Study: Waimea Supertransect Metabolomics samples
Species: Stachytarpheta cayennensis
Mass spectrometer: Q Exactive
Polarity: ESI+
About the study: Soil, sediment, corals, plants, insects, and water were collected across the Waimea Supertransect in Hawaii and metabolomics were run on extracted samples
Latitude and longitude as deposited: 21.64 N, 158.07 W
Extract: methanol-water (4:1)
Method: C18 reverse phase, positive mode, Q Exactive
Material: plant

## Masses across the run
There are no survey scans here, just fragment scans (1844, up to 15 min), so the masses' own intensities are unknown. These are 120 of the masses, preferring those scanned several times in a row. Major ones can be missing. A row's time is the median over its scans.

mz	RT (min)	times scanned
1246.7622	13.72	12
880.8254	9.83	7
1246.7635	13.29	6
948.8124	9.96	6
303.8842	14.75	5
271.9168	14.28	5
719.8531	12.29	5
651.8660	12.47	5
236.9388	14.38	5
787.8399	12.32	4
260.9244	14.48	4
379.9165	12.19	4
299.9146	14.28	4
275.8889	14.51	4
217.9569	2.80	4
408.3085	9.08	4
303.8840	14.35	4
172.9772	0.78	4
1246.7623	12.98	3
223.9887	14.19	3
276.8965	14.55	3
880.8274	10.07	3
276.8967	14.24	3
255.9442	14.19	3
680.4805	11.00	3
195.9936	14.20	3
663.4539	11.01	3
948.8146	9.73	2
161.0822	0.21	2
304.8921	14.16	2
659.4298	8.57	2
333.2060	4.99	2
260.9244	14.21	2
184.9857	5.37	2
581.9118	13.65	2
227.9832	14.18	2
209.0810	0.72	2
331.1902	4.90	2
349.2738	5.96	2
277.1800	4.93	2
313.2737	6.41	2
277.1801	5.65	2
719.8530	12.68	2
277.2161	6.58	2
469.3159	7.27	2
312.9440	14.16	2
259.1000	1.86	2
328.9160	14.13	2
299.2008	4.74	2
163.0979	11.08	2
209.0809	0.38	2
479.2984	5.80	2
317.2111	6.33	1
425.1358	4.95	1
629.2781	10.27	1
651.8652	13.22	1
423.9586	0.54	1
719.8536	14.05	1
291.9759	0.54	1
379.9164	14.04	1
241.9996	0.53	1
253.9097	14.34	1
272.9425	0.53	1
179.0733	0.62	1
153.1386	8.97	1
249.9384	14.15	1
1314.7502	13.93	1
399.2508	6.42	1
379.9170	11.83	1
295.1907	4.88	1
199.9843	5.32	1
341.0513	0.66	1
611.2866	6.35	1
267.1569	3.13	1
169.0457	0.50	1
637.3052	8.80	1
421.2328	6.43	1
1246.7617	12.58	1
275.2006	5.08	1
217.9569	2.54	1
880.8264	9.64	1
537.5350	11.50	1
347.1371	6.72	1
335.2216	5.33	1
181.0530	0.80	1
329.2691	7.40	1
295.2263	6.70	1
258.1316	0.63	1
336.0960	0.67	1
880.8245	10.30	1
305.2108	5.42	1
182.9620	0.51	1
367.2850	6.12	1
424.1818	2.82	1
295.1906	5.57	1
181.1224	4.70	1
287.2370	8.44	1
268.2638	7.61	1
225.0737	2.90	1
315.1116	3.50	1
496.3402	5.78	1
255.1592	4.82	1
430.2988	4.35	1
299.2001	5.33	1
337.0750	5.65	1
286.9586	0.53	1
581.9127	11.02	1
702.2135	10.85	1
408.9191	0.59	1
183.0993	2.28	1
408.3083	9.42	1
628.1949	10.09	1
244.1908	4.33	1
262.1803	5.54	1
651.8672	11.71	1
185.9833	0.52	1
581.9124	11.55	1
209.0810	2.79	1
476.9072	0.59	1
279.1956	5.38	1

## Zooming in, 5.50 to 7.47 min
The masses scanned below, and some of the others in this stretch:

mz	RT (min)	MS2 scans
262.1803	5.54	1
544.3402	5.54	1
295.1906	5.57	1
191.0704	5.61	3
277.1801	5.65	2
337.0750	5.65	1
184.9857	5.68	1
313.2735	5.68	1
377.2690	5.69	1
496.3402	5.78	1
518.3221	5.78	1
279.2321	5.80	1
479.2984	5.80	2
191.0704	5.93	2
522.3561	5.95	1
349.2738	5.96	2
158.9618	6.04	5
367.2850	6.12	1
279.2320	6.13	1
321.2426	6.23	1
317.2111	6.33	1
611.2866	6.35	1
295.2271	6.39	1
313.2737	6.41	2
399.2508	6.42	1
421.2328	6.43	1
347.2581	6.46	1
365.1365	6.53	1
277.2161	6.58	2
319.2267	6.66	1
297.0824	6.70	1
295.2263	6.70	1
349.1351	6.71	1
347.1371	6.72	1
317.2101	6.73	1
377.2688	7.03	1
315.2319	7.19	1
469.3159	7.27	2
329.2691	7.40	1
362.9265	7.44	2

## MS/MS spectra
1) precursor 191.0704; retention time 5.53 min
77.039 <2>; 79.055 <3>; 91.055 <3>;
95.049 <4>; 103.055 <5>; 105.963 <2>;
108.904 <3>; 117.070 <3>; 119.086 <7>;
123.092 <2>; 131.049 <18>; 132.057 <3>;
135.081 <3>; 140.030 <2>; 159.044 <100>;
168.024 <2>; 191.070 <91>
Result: Ion formula C11H11O3+; adduct and structure open.
Annotated peaks:
- 191.070 precursor
- 159.044 C10H7O2+ loss of CH4O
- 131.049 C9H7O+ loss of C2H4O2
- 119.086 C9H11+ loss of C2O3
- 103.055 C8H7+ loss of C3H4O3

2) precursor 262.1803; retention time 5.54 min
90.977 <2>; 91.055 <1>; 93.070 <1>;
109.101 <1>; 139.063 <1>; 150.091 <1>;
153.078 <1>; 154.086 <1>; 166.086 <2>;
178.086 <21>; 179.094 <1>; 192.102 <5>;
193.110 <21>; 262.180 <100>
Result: Ion formula C16H24NO2+; adduct and structure open.
Annotated peaks:
- 262.180 precursor
- 193.110 C11H15NO2+•
- 192.102 C11H14NO2+ loss of C5H10
- 178.086 C10H12NO2+ loss of C6H12
- 166.086 C9H12NO2+ loss of C7H12
- 154.086 C8H12NO2+ loss of C8H12
- 150.091 C9H12NO+ loss of C7H12O
- 109.101 C8H13+ loss of C8H11NO2
- 93.070 C7H9+ loss of C9H15NO2

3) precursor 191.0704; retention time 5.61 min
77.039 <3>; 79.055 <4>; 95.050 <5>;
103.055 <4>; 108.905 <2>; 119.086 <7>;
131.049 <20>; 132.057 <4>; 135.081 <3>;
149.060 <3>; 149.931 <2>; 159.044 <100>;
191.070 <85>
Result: Ion formula C11H11O3+; adduct and structure open.
Annotated peaks:
- 191.070 precursor
- 159.044 C10H7O2+ loss of CH4O
- 131.049 C9H7O+ loss of C2H4O2
- 119.086 C9H11+ loss of C2O3
- 103.055 C8H7+ loss of C3H4O3
- 95.050 C6H7O+ loss of C5H4O2
- 79.055 C6H7+ loss of C5H4O3

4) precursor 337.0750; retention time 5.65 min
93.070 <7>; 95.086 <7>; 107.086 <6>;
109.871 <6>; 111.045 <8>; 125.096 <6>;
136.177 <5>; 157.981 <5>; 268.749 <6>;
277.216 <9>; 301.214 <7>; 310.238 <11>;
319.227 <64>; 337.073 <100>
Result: No formula scored well. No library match.

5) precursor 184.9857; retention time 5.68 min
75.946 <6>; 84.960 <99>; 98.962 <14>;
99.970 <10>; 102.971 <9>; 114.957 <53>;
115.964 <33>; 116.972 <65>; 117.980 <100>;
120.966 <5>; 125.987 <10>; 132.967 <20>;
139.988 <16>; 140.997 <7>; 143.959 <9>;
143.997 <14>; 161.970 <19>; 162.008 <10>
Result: Reads as inorganic or metal-containing ion.

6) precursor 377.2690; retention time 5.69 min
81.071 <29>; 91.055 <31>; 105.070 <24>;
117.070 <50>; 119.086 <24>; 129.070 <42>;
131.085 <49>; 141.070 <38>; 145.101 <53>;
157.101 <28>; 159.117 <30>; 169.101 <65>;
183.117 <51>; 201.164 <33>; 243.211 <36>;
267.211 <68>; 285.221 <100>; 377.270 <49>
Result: Ion formula C23H37O4+; adduct and structure open.
Annotated peaks:
- 377.270 precursor
- 285.221 C20H29O+ loss of C3H8O3
- 267.211 C20H27+
- 243.211 C18H27+ loss of C5H10O4
- 201.164 C15H21+ loss of C8H16O4
- 183.117 C14H15+
- 169.101 C13H13+
- 159.117 C12H15+
- 157.101 C12H13+
- 145.101 C11H13+
- 141.070 C11H9+
- 131.085 C10H11+
- 129.070 C10H9+
- 119.086 C9H11+
- 117.070 C9H9+
- 105.070 C8H9+
- 91.055 C7H7+
- 81.071 C6H9+

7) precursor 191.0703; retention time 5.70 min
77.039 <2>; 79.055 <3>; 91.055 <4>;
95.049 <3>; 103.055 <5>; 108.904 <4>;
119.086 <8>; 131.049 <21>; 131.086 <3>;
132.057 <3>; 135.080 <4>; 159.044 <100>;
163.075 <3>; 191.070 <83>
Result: Ion formula C11H11O3+; adduct and structure open.
Annotated peaks:
- 191.070 precursor
- 159.044 C10H7O2+ loss of CH4O
- 135.080 C9H11O+ loss of C2O2
- 131.049 C9H7O+ loss of C2H4O2
- 119.086 C9H11+ loss of C2O3
- 103.055 C8H7+ loss of C3H4O3

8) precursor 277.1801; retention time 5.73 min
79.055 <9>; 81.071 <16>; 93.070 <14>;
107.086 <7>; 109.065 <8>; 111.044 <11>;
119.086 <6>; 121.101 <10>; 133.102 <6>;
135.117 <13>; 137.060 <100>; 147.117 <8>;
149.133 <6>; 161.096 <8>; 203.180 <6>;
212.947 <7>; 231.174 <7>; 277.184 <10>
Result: Ion formula C17H25O3+; adduct and structure open.
Annotated peaks:
- 231.174 C16H23O+ loss of CH2O2
- 203.180 C15H23+ loss of C2H2O3
- 161.096 C11H13O+ loss of C6H12O2
- 149.133 C11H17+ loss of C6H8O3
- 147.117 C11H15+ loss of C6H10O3
- 137.060 C8H9O2+ loss of C9H16O
- 135.117 C10H15+ loss of C7H10O3
- 133.102 C10H13+ loss of C7H12O3
- 121.101 C9H13+ loss of C8H12O3
- 119.086 C9H11+ loss of C8H14O3
- 111.044 C6H7O2+ loss of C11H18O
- 109.065 C7H9O+ loss of C10H16O2
- 107.086 C8H11+ loss of C9H14O3
- 93.070 C7H9+ loss of C10H16O3
- 81.071 C6H9+ loss of C11H16O3
- 79.055 C6H7+ loss of C11H18O3

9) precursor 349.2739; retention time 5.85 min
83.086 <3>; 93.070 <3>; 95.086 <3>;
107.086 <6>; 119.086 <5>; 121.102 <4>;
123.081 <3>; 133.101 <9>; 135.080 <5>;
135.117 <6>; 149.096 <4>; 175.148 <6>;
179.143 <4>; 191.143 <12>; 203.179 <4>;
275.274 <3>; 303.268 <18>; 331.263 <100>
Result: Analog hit: FA 18:3 | [M+H-H2O]+ | delta +88.0524 | +C4H8O2. Ion formula C22H37O3+. Treat the relationship as a lead only.
Annotated peaks:
- 331.263 C22H35O2+ loss of H2O
- 175.148 C13H19+ loss of C9H18O3
- 149.096 C10H13O+
- 135.117 C10H15+
- 135.080 C9H11O+
- 133.101 C10H13+
- 121.102 C9H13+
- 119.086 C9H11+
- 107.086 C8H11+
- 95.086 C7H11+
- 93.070 C7H9+
- 83.086 C6H11+

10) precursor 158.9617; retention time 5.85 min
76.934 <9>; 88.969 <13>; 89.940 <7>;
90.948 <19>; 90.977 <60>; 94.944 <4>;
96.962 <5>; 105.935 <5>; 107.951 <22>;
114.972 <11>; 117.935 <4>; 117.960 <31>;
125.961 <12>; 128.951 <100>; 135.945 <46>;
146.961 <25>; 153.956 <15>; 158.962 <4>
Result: Reads as salt cluster ion.

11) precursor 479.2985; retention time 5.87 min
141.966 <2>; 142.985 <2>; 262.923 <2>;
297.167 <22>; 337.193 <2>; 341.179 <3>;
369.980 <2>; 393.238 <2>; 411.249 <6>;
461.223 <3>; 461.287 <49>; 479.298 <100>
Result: No formula scored well. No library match.

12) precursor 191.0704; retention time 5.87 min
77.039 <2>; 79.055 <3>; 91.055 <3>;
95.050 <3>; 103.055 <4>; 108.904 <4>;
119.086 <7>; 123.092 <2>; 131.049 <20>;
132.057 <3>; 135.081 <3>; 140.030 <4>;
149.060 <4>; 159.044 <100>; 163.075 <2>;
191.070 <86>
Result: Ion formula C11H11O3+; adduct and structure open.
Annotated peaks:
- 191.070 precursor
- 159.044 C10H7O2+ loss of CH4O
- 131.049 C9H7O+ loss of C2H4O2
- 119.086 C9H11+ loss of C2O3
- 103.055 C8H7+ loss of C3H4O3

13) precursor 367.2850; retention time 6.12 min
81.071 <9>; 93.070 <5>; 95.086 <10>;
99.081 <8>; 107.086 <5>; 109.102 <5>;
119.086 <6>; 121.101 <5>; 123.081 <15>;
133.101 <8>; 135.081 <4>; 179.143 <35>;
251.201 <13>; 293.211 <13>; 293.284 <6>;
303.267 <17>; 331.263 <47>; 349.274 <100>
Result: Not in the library, but it fragments like FA 18:2;O offset by +70.0419 = +C4H6O. Likely C22H38O4, observed as [M+H]+. The formula is firmer than the structure.
Annotated peaks:
- 349.274 C22H37O3+ loss of H2O
- 331.263 C22H35O2+ loss of 2 H2O
- 293.211 C18H29O3+ loss of C4H10O
- 251.201 C16H27O2+ loss of C6H12O2
- 179.143 C12H19O+ loss of C10H20O3
- 133.101 C10H13+
- 121.101 C9H13+
- 119.086 C9H11+
- 109.102 C8H13+
- 107.086 C8H11+
- 99.081 C6H11O+
- 95.086 C7H11+
- 93.070 C7H9+
- 81.071 C6H9+

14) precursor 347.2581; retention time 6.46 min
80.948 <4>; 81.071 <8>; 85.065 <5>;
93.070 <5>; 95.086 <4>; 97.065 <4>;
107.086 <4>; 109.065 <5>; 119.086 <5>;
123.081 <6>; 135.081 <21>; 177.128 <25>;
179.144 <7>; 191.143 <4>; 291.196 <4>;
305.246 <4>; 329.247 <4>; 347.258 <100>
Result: Ion formula C22H35O3+; adduct and structure open.
Annotated peaks:
- 347.258 precursor
- 291.196 C18H27O3+ loss of C4H8
- 191.143 C13H19O+ loss of C9H16O2
- 179.144 C12H19O+ loss of C10H16O2
- 177.128 C12H17O+ loss of C10H18O2
- 135.081 C9H11O+
- 123.081 C8H11O+
- 119.086 C9H11+
- 109.065 C7H9O+
- 107.086 C8H11+
- 97.065 C6H9O+
- 95.086 C7H11+
- 93.070 C7H9+
- 85.065 C5H9O+
- 81.071 C6H9+

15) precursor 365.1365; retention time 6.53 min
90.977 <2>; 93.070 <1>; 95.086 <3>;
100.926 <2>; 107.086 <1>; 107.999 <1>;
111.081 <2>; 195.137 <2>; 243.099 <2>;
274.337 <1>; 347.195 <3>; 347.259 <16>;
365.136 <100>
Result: Ion formula C20H22NaO5+; adduct and structure open. This ion alone may not settle the call.

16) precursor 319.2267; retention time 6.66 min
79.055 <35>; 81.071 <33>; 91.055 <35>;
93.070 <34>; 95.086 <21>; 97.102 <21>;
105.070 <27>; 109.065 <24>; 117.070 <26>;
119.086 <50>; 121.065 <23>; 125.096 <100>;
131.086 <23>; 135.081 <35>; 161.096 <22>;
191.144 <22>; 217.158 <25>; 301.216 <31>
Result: Tentatively the lipid FA 20:5;O (C20H30O3, [M+H]+).
Annotated peaks:
- 301.216 C20H29O2+ loss of H2O
- 217.158 C15H21O+ loss of C5H10O2
- 191.144 C13H19O+ loss of C7H12O2
- 161.096 C11H13O+ loss of C9H18O2
- 135.081 C9H11O+ loss of C11H20O2
- 131.086 C10H11+ loss of C10H20O3
- 125.096 C8H13O+ loss of C12H18O2
- 121.065 C8H9O+ loss of C12H22O2
- 119.086 C9H11+
- 117.070 C9H9+
- 109.065 C7H9O+
- 105.070 C8H9+
- 97.102 C7H13+
- 95.086 C7H11+
- 93.070 C7H9+
- 91.055 C7H7+
- 81.071 C6H9+
- 79.055 C6H7+

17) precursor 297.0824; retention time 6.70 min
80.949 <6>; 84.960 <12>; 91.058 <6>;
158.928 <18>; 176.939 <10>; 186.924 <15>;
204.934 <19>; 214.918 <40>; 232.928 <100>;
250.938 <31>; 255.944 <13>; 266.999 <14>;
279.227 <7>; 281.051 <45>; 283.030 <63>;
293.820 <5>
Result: Likely iron adduct ion: FeC10H25O4S+.

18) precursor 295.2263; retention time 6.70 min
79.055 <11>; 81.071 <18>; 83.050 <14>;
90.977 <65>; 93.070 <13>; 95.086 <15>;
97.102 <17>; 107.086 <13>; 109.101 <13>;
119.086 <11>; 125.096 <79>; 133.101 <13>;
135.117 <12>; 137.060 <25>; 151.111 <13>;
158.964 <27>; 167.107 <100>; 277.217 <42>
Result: Ion formula C18H31O3+; adduct and structure open.
Annotated peaks:
- 277.217 C18H29O2+ loss of H2O
- 167.107 C10H15O2+ loss of C8H16O
- 151.111 C10H15O+ loss of C8H16O2
- 137.060 C8H9O2+ loss of C10H22O
- 135.117 C10H15+ loss of C8H16O3
- 133.101 C10H13+ loss of C8H18O3
- 125.096 C8H13O+ loss of C10H18O2
- 119.086 C9H11+ loss of C9H20O3
- 109.101 C8H13+ loss of C10H18O3
- 107.086 C8H11+ loss of C10H20O3
- 97.102 C7H13+ loss of C11H18O3
- 95.086 C7H11+
- 93.070 C7H9+
- 83.050 C5H7O+
- 81.071 C6H9+
- 79.055 C6H7+

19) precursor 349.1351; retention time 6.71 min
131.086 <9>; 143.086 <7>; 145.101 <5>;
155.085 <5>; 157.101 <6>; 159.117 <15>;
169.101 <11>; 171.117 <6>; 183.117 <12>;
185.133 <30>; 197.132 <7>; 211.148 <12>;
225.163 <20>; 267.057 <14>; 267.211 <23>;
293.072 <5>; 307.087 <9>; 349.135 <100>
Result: Losses from the precursor: C4H8 to 293.072. No formula scored well. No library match.

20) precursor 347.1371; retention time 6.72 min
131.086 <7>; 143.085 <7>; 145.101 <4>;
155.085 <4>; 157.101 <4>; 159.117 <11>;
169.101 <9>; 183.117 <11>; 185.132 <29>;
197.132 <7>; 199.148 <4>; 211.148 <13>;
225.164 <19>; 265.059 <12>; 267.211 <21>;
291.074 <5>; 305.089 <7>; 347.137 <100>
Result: No formula scored well. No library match.

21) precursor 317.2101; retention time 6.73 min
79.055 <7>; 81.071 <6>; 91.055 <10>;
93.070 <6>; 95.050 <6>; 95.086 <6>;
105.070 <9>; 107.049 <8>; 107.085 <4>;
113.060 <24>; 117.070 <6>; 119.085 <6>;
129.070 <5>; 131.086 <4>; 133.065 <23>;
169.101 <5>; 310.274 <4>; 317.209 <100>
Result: Tentative formulas, best first: C20H29O3+, score 0.36; C18H30NaO3+, score 0.09. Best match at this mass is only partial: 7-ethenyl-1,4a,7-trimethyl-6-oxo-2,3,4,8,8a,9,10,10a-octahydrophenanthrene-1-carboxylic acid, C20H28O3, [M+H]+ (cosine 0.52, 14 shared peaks). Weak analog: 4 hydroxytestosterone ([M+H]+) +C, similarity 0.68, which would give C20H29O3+.

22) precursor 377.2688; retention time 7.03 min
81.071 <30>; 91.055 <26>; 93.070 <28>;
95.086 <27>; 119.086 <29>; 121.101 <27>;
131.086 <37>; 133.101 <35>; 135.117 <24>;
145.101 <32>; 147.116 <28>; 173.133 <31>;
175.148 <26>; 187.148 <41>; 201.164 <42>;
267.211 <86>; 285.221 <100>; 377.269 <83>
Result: Ion formula C23H37O4+; adduct and structure open.
Annotated peaks:
- 377.269 precursor
- 285.221 C20H29O+ loss of C3H8O3
- 267.211 C20H27+
- 201.164 C15H21+ loss of C8H16O4
- 187.148 C14H19+ loss of C9H18O4
- 175.148 C13H19+
- 173.133 C13H17+
- 147.116 C11H15+
- 145.101 C11H13+
- 135.117 C10H15+
- 133.101 C10H13+
- 131.086 C10H11+
- 121.101 C9H13+
- 119.086 C9H11+
- 95.086 C7H11+
- 93.070 C7H9+
- 91.055 C7H7+
- 81.071 C6H9+

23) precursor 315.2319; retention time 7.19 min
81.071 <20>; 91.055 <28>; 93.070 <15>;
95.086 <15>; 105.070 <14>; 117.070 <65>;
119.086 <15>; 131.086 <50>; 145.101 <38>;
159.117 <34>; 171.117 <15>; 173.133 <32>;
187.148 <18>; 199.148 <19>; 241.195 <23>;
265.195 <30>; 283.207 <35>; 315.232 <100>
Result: Tentatively the lipid FA 20:5;O methyl ester (C21H32O3, [M+H-H2O]+).
Annotated peaks:
- 315.232 precursor
- 283.207 C20H27O+ loss of CH4O
- 265.195 C20H25+
- 241.195 C18H25+ loss of C3H6O2
- 187.148 C14H19+ loss of C7H12O2
- 173.133 C13H17+ loss of C8H14O2
- 171.117 C13H15+ loss of C8H16O2
- 159.117 C12H15+ loss of C9H16O2
- 145.101 C11H13+ loss of C10H18O2
- 131.086 C10H11+ loss of C11H20O2
- 119.086 C9H11+ loss of C12H20O2
- 117.070 C9H9+ loss of C12H22O2
- 105.070 C8H9+
- 95.086 C7H11+
- 93.070 C7H9+
- 91.055 C7H7+
- 81.071 C6H9+

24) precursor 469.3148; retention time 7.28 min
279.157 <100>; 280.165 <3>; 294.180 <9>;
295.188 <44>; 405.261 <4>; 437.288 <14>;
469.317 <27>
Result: Tentative formulas, best first: C24H46NaO7+, score 0.13. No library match.

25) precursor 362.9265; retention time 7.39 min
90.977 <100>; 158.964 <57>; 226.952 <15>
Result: Reads as salt cluster ion.

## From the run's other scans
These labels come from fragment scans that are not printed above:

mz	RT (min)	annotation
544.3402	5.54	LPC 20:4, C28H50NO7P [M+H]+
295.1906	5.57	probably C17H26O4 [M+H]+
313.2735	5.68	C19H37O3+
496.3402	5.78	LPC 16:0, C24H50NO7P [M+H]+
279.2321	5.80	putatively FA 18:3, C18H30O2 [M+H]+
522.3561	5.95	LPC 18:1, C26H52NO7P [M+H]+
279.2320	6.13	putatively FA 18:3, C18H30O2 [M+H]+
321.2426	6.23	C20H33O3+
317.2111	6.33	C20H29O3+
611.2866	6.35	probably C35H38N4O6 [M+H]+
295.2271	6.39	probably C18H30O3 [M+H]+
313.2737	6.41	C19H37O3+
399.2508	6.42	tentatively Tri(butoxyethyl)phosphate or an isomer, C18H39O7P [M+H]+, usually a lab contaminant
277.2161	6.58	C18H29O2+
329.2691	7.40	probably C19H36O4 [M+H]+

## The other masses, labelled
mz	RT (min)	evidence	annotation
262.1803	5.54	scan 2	C16H24NO2+
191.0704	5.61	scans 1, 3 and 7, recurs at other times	C11H11O3+ (perhaps background, or a peak's tail)
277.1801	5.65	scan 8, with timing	probably [M+H-H2O]+ of the molecule that gives 295.1906 (C17H26O4)
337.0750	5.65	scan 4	unlabelled
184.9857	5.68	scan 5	probably an inorganic or metal-containing ion
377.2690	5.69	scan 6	C23H37O4+
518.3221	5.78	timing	probably [M+Na]+ of the molecule that gives 496.3402 (LPC 16:0)
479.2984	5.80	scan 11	unlabelled
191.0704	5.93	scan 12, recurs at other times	C11H11O3+ (perhaps background, or a peak's tail)
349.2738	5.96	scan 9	C22H37O3+
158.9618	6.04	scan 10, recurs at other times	probably a salt cluster ion (perhaps background, or a peak's tail)
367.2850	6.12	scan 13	probably C22H38O4 [M+H]+
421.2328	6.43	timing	probably [M+Na]+ of the molecule that gives 399.2508 (tentatively Tri(butoxyethyl)phosphate or an isomer), usually a lab contaminant
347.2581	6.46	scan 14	C22H35O3+
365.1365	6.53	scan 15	probably C20H22NaO5+
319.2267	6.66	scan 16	tentatively FA 20:5;O, C20H30O3 [M+H]+
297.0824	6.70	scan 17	probably an iron adduct ion
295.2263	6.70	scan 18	C18H31O3+
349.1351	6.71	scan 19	unlabelled
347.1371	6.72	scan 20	unlabelled
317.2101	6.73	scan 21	unlabelled
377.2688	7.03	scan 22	C23H37O4+
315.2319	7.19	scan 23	tentatively FA 20:5;O methyl ester, C21H32O3 [M+H-H2O]+
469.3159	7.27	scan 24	unlabelled
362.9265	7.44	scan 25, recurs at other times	probably a salt cluster ion (perhaps background, or a peak's tail)

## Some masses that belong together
- At 5.57 min, 2 masses probably come from one molecule, C17H26O4: 295.1906 [M+H]+ and 277.1801 [M+H-H2O]+.
- At 5.78 min, 2 masses probably come from one molecule, LPC 16:0 (C24H50NO7P): 496.3402 [M+H]+ and 518.3221 [M+Na]+.
- At 6.42 min, 2 masses probably come from one molecule, tentatively Tri(butoxyethyl)phosphate or an isomer (C18H39O7P), usually a lab contaminant: 399.2508 [M+H]+ and 421.2328 [M+Na]+.